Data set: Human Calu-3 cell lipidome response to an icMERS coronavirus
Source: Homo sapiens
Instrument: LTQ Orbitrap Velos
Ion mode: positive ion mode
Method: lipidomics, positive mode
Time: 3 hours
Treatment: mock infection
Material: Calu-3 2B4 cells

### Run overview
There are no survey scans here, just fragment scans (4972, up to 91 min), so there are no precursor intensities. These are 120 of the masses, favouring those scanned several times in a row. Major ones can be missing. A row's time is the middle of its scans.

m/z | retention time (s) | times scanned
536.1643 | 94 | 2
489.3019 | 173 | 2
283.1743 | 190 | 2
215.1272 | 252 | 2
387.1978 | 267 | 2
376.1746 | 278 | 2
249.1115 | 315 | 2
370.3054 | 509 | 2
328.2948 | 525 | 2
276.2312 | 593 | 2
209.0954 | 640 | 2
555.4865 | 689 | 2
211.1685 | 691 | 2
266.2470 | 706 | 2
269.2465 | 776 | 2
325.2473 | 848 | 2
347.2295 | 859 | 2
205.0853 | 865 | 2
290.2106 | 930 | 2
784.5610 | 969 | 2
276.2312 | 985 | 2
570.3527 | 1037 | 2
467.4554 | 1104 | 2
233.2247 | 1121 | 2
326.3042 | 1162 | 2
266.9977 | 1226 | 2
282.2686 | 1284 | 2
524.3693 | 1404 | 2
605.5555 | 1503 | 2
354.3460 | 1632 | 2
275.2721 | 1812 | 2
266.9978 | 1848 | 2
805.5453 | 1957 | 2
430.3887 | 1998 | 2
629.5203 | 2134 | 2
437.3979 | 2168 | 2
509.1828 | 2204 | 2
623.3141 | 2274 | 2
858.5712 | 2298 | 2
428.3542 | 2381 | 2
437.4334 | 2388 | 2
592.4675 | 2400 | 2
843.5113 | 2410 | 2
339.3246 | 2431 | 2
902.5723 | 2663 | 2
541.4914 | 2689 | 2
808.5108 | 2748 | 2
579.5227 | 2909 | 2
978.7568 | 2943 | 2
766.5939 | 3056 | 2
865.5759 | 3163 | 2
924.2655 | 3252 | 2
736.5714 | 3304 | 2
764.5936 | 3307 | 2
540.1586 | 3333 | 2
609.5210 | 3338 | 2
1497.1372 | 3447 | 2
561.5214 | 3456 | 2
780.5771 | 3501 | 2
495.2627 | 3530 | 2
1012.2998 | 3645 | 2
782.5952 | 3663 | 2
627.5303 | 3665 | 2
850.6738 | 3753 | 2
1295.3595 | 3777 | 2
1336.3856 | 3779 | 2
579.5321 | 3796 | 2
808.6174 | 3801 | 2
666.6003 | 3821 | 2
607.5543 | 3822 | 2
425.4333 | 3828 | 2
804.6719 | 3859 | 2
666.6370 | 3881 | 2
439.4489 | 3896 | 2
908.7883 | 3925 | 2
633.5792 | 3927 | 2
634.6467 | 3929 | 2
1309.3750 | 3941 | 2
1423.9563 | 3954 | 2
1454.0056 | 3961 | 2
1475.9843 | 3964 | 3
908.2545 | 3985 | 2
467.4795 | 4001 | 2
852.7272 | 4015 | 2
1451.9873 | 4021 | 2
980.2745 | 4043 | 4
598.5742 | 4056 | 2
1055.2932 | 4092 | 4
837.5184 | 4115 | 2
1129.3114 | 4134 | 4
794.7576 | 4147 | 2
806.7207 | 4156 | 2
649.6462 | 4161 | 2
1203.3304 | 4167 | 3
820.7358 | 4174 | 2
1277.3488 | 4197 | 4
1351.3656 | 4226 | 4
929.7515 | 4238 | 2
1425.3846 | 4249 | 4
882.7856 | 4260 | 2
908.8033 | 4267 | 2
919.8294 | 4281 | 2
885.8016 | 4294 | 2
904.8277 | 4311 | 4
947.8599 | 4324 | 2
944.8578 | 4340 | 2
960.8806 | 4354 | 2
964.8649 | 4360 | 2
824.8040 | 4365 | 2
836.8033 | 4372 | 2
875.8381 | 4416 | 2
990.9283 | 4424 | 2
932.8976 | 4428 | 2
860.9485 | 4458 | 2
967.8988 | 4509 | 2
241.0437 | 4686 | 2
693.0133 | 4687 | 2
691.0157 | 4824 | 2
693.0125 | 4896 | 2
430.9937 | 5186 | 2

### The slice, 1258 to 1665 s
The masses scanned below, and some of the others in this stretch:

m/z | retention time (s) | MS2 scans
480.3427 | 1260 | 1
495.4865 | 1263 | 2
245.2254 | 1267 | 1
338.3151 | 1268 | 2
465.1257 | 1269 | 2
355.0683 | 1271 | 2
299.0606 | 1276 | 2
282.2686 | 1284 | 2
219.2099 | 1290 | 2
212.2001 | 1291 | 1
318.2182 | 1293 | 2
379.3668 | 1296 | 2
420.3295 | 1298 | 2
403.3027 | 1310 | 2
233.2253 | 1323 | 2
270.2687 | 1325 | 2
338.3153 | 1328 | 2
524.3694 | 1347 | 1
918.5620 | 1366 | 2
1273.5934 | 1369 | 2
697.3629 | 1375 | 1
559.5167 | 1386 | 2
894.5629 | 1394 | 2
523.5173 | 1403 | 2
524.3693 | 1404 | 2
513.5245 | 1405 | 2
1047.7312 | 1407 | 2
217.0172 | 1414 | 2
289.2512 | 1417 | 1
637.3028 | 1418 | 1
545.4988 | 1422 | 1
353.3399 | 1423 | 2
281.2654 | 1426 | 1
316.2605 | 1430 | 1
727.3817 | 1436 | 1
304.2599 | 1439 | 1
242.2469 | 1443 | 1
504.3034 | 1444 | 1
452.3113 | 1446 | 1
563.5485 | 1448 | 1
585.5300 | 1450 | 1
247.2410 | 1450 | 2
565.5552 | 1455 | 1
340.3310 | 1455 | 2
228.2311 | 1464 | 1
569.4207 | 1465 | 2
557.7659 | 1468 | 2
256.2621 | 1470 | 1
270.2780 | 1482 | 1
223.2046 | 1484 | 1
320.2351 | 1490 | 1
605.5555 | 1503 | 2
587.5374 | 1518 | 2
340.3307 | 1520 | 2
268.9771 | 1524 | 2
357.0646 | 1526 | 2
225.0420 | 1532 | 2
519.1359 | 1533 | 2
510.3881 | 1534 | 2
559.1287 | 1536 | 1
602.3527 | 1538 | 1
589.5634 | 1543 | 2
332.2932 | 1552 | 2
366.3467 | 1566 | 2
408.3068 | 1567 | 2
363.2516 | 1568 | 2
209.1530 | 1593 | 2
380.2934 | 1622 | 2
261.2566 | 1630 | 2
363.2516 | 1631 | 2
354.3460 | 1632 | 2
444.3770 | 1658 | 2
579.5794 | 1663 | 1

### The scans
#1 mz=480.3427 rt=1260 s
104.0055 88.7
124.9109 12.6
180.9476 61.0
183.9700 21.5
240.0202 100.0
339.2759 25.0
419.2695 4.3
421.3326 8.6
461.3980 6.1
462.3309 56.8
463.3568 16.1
Best ion formula, uncertain: C24H51NO6P+. This scan alone may not settle the call.

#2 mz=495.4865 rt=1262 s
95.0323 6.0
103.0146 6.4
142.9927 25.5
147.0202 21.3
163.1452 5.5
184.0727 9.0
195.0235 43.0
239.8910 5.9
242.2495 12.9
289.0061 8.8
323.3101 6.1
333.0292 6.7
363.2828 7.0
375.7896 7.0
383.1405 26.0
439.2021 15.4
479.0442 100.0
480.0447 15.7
Best ion formula, uncertain: C31H63N2O2+. This scan alone may not settle the call.

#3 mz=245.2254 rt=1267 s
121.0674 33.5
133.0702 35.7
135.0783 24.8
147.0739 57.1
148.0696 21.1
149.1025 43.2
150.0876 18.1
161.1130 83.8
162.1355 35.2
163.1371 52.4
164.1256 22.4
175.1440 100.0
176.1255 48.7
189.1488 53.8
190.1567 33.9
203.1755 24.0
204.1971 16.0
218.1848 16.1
Best ion formula, uncertain: C18H29+. May be an in-source fragment. Much of the strong signal is not assigned to this ion.

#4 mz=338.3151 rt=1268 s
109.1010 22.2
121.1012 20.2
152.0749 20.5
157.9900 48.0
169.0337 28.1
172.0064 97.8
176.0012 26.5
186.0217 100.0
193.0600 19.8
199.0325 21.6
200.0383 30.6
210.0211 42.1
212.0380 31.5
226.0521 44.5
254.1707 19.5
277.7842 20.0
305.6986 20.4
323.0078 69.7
By mass alone: 121.1012 C9H13+, 109.1010 C8H13+. Formula: undetermined. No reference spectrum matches.

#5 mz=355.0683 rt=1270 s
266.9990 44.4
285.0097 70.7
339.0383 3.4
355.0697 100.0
Likely siloxane background ion.

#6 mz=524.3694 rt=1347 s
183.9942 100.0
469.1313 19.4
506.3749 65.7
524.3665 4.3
The ion is C26H55NO7P+.

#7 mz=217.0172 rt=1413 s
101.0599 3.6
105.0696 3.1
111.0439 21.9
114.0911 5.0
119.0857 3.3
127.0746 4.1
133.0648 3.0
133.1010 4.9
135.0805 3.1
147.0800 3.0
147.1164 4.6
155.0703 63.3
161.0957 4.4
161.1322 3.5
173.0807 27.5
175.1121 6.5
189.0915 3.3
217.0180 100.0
By mass alone: 111.0439 C6H7O2+. Formula: undetermined. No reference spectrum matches.

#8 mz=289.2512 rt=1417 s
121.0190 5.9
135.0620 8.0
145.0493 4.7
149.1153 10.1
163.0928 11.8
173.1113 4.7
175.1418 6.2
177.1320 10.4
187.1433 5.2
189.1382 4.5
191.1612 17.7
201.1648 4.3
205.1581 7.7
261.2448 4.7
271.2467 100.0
Likely formula C20H32O ([M+H]+, ion C20H33O+). Much of the strong signal is not assigned to this ion.

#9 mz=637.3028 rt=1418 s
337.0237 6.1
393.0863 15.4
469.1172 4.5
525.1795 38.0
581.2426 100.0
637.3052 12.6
Losses from the precursor: C4H8 to 581.2426. Ranked ion formulas (unconfirmed): C27H50NaO15+ 0.41. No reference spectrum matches.

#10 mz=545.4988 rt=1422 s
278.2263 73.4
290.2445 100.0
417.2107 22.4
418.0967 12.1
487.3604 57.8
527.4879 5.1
Best ion formula, uncertain: C33H66N2NaO2+. This ion alone may not settle the call.

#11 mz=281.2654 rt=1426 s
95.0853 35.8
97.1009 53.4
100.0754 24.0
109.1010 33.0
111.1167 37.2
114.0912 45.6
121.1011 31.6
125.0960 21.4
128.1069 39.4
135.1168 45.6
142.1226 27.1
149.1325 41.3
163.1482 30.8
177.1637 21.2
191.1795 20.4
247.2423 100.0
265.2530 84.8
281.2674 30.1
Formula: undetermined. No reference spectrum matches.

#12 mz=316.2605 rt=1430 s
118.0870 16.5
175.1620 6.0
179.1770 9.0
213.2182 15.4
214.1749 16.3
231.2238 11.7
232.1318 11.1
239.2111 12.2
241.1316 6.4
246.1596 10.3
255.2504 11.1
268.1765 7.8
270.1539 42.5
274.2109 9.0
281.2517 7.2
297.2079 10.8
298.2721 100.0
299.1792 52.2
Best ion formula, uncertain: C19H35NNaO+. This ion alone may not settle the call. Much of the strong signal is not assigned to this ion.

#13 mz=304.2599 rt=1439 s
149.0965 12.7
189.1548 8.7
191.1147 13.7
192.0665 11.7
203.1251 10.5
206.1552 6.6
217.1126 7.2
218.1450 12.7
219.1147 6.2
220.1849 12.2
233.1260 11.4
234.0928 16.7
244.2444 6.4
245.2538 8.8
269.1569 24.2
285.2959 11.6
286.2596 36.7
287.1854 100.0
Best ion formula, uncertain: C18H35NNaO+. This ion alone may not settle the call. Much of the strong signal is not assigned to this ion.

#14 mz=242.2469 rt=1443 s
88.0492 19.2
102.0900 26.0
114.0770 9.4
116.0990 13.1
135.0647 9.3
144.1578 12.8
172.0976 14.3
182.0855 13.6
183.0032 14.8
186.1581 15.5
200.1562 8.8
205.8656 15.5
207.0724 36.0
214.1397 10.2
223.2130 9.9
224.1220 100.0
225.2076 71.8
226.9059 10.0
Best ion formula, uncertain: C15H32NO+. This scan alone may not settle the call. Much of the strong signal is not assigned to this ion.

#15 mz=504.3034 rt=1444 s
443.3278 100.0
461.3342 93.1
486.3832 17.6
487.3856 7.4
Best ion formula, uncertain: C23H48NNaO7P+. This scan alone may not settle the call. Much of the strong signal is not assigned to this ion.

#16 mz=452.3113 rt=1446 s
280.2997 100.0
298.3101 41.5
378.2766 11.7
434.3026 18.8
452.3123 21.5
Tentatively the lipid LPE O-17:1 (C22H46NO6P, [M+H]+). This scan alone may not settle the call.
Peak assignments:
280.2997 = C19H38N+
298.3101 = C19H40NO+
378.2766 = C19H41NO4P+ (loss of C3H6O2)
434.3026 = C22H45NO5P+ (loss of H2O)
452.3123 = C22H47NO6P+ (precursor)

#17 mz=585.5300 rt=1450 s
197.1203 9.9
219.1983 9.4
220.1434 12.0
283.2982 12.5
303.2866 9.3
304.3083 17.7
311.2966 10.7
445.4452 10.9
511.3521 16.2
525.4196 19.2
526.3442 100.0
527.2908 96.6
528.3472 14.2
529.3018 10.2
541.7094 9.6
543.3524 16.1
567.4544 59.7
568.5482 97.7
The ion is C36H70N2NaO2+. This ion alone may not settle the call. Much of the strong signal is not assigned to this ion.

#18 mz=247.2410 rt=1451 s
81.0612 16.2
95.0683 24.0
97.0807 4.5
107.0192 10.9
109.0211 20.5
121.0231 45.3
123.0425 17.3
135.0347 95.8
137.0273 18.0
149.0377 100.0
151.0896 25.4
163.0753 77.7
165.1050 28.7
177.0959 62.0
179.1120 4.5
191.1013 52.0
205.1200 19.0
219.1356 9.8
The ion is C18H31+. This scan alone may not settle the call. Much of the strong signal is not assigned to this ion.

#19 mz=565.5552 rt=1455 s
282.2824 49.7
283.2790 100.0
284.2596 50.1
Best ion formula, uncertain: C36H71N2O2+. What was isolated is the M+2 isotope of that ion.

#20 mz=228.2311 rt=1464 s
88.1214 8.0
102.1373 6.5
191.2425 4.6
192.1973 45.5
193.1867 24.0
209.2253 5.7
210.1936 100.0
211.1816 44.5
Best ion formula, uncertain: C14H30NO+. Much of the strong signal is not assigned to this ion.

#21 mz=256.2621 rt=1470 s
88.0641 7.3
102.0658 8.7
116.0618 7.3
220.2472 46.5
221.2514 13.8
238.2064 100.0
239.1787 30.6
Best ion formula, uncertain: C16H34NO+. This scan alone may not settle the call. Much of the strong signal is not assigned to this ion.

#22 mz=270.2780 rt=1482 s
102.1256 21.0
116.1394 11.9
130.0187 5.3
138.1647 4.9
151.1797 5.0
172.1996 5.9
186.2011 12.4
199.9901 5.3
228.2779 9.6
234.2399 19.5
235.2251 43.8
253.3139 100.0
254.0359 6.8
Best ion formula, uncertain: C17H36NO+. This scan alone may not settle the call. Much of the strong signal is not assigned to this ion.

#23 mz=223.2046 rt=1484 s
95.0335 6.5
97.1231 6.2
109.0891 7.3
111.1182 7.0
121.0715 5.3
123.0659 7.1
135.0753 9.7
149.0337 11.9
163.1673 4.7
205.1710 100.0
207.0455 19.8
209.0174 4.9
The ion is C15H27O+. This scan alone may not settle the call. Much of the strong signal is not assigned to this ion.

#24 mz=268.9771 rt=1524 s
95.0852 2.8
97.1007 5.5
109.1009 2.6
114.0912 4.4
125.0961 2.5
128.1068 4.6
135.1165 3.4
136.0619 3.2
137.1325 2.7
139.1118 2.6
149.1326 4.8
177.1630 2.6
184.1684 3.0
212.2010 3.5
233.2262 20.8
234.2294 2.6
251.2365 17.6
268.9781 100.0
Formula: undetermined. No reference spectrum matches.

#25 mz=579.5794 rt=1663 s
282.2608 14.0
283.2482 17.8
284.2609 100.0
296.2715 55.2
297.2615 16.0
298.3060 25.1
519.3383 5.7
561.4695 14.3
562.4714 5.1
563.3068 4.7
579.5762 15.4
Best ion formula, uncertain: C37H75N2O2+. This scan alone may not settle the call.

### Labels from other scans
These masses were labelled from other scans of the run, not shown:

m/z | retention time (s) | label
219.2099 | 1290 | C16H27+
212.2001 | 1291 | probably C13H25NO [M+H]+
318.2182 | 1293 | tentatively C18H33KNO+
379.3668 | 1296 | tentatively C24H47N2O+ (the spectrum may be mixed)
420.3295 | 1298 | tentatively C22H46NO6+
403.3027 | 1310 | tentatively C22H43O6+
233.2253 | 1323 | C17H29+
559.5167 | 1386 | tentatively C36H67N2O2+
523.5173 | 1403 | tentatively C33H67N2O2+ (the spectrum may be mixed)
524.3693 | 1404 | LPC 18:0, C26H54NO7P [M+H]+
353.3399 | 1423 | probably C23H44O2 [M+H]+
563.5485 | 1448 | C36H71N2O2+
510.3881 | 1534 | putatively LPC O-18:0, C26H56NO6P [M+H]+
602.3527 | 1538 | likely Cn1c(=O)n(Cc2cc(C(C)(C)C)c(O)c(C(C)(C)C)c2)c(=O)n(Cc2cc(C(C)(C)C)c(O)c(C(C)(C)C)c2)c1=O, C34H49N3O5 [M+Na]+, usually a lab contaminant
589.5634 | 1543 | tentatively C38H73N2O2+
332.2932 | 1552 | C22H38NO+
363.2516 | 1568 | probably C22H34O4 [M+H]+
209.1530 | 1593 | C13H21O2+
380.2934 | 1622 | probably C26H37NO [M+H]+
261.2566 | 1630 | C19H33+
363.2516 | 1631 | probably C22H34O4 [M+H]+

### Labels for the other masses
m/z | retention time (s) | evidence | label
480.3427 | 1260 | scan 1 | tentatively C24H51NO6P+
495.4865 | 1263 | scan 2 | tentatively C31H63N2O2+
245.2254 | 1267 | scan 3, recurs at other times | tentatively C18H29+ (the spectrum may be mixed) (perhaps background, or a peak's tail)
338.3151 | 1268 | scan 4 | unknown
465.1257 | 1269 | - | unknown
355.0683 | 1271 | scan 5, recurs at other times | probably a siloxane background ion (perhaps background, or a peak's tail)
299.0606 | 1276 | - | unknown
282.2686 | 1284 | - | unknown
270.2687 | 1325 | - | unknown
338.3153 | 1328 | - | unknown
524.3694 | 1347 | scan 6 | probably C26H55NO7P+
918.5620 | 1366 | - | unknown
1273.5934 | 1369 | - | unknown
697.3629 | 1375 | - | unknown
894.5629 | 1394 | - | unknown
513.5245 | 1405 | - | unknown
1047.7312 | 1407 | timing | probably [2M+H]+ of the molecule that gives 524.3693 (LPC 18:0)
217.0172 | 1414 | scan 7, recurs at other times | unknown (perhaps background, or a peak's tail)
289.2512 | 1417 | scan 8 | probably C20H32O [M+H]+ (the spectrum may be mixed)
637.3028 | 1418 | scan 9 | unknown
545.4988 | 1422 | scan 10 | tentatively C33H66N2NaO2+
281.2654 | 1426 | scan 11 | unknown
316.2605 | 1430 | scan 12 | tentatively C19H35NNaO+ (the spectrum may be mixed)
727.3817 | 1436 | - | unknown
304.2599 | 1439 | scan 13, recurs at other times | tentatively C18H35NNaO+ (the spectrum may be mixed) (perhaps background, or a peak's tail)
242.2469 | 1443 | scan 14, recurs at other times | tentatively C15H32NO+ (the spectrum may be mixed) (perhaps background, or a peak's tail)
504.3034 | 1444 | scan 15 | tentatively C23H48NNaO7P+ (the spectrum may be mixed)
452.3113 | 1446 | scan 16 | tentatively LPE O-17:1, C22H46NO6P [M+H]+
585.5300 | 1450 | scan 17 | probably C36H70N2NaO2+ (the spectrum may be mixed)
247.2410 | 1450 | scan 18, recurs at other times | probably C18H31+ (the spectrum may be mixed) (perhaps background, or a peak's tail)
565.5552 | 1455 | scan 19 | perhaps an isotope peak of C36H71N2O2+
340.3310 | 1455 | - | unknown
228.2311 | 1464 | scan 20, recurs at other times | tentatively C14H30NO+ (the spectrum may be mixed) (perhaps background, or a peak's tail)
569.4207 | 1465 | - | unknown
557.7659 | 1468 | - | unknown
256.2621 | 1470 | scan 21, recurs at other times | tentatively C16H34NO+ (the spectrum may be mixed) (perhaps background, or a peak's tail)
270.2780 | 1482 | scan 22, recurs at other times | tentatively C17H36NO+ (the spectrum may be mixed) (perhaps background, or a peak's tail)
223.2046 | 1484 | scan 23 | probably C15H27O+ (the spectrum may be mixed)
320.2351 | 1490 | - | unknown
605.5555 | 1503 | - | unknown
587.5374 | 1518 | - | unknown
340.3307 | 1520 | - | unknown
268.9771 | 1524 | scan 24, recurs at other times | unknown (perhaps background, or a peak's tail)
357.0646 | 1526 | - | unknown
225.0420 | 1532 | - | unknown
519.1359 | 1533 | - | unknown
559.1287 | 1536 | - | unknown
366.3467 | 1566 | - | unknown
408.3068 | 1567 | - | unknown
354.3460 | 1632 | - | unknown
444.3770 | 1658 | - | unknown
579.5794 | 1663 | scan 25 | tentatively C37H75N2O2+

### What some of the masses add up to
- At 1404 s, 2 masses probably come from one molecule, LPC 18:0 (C26H54NO7P): 524.3693 [M+H]+ and 1047.7312 [2M+H]+.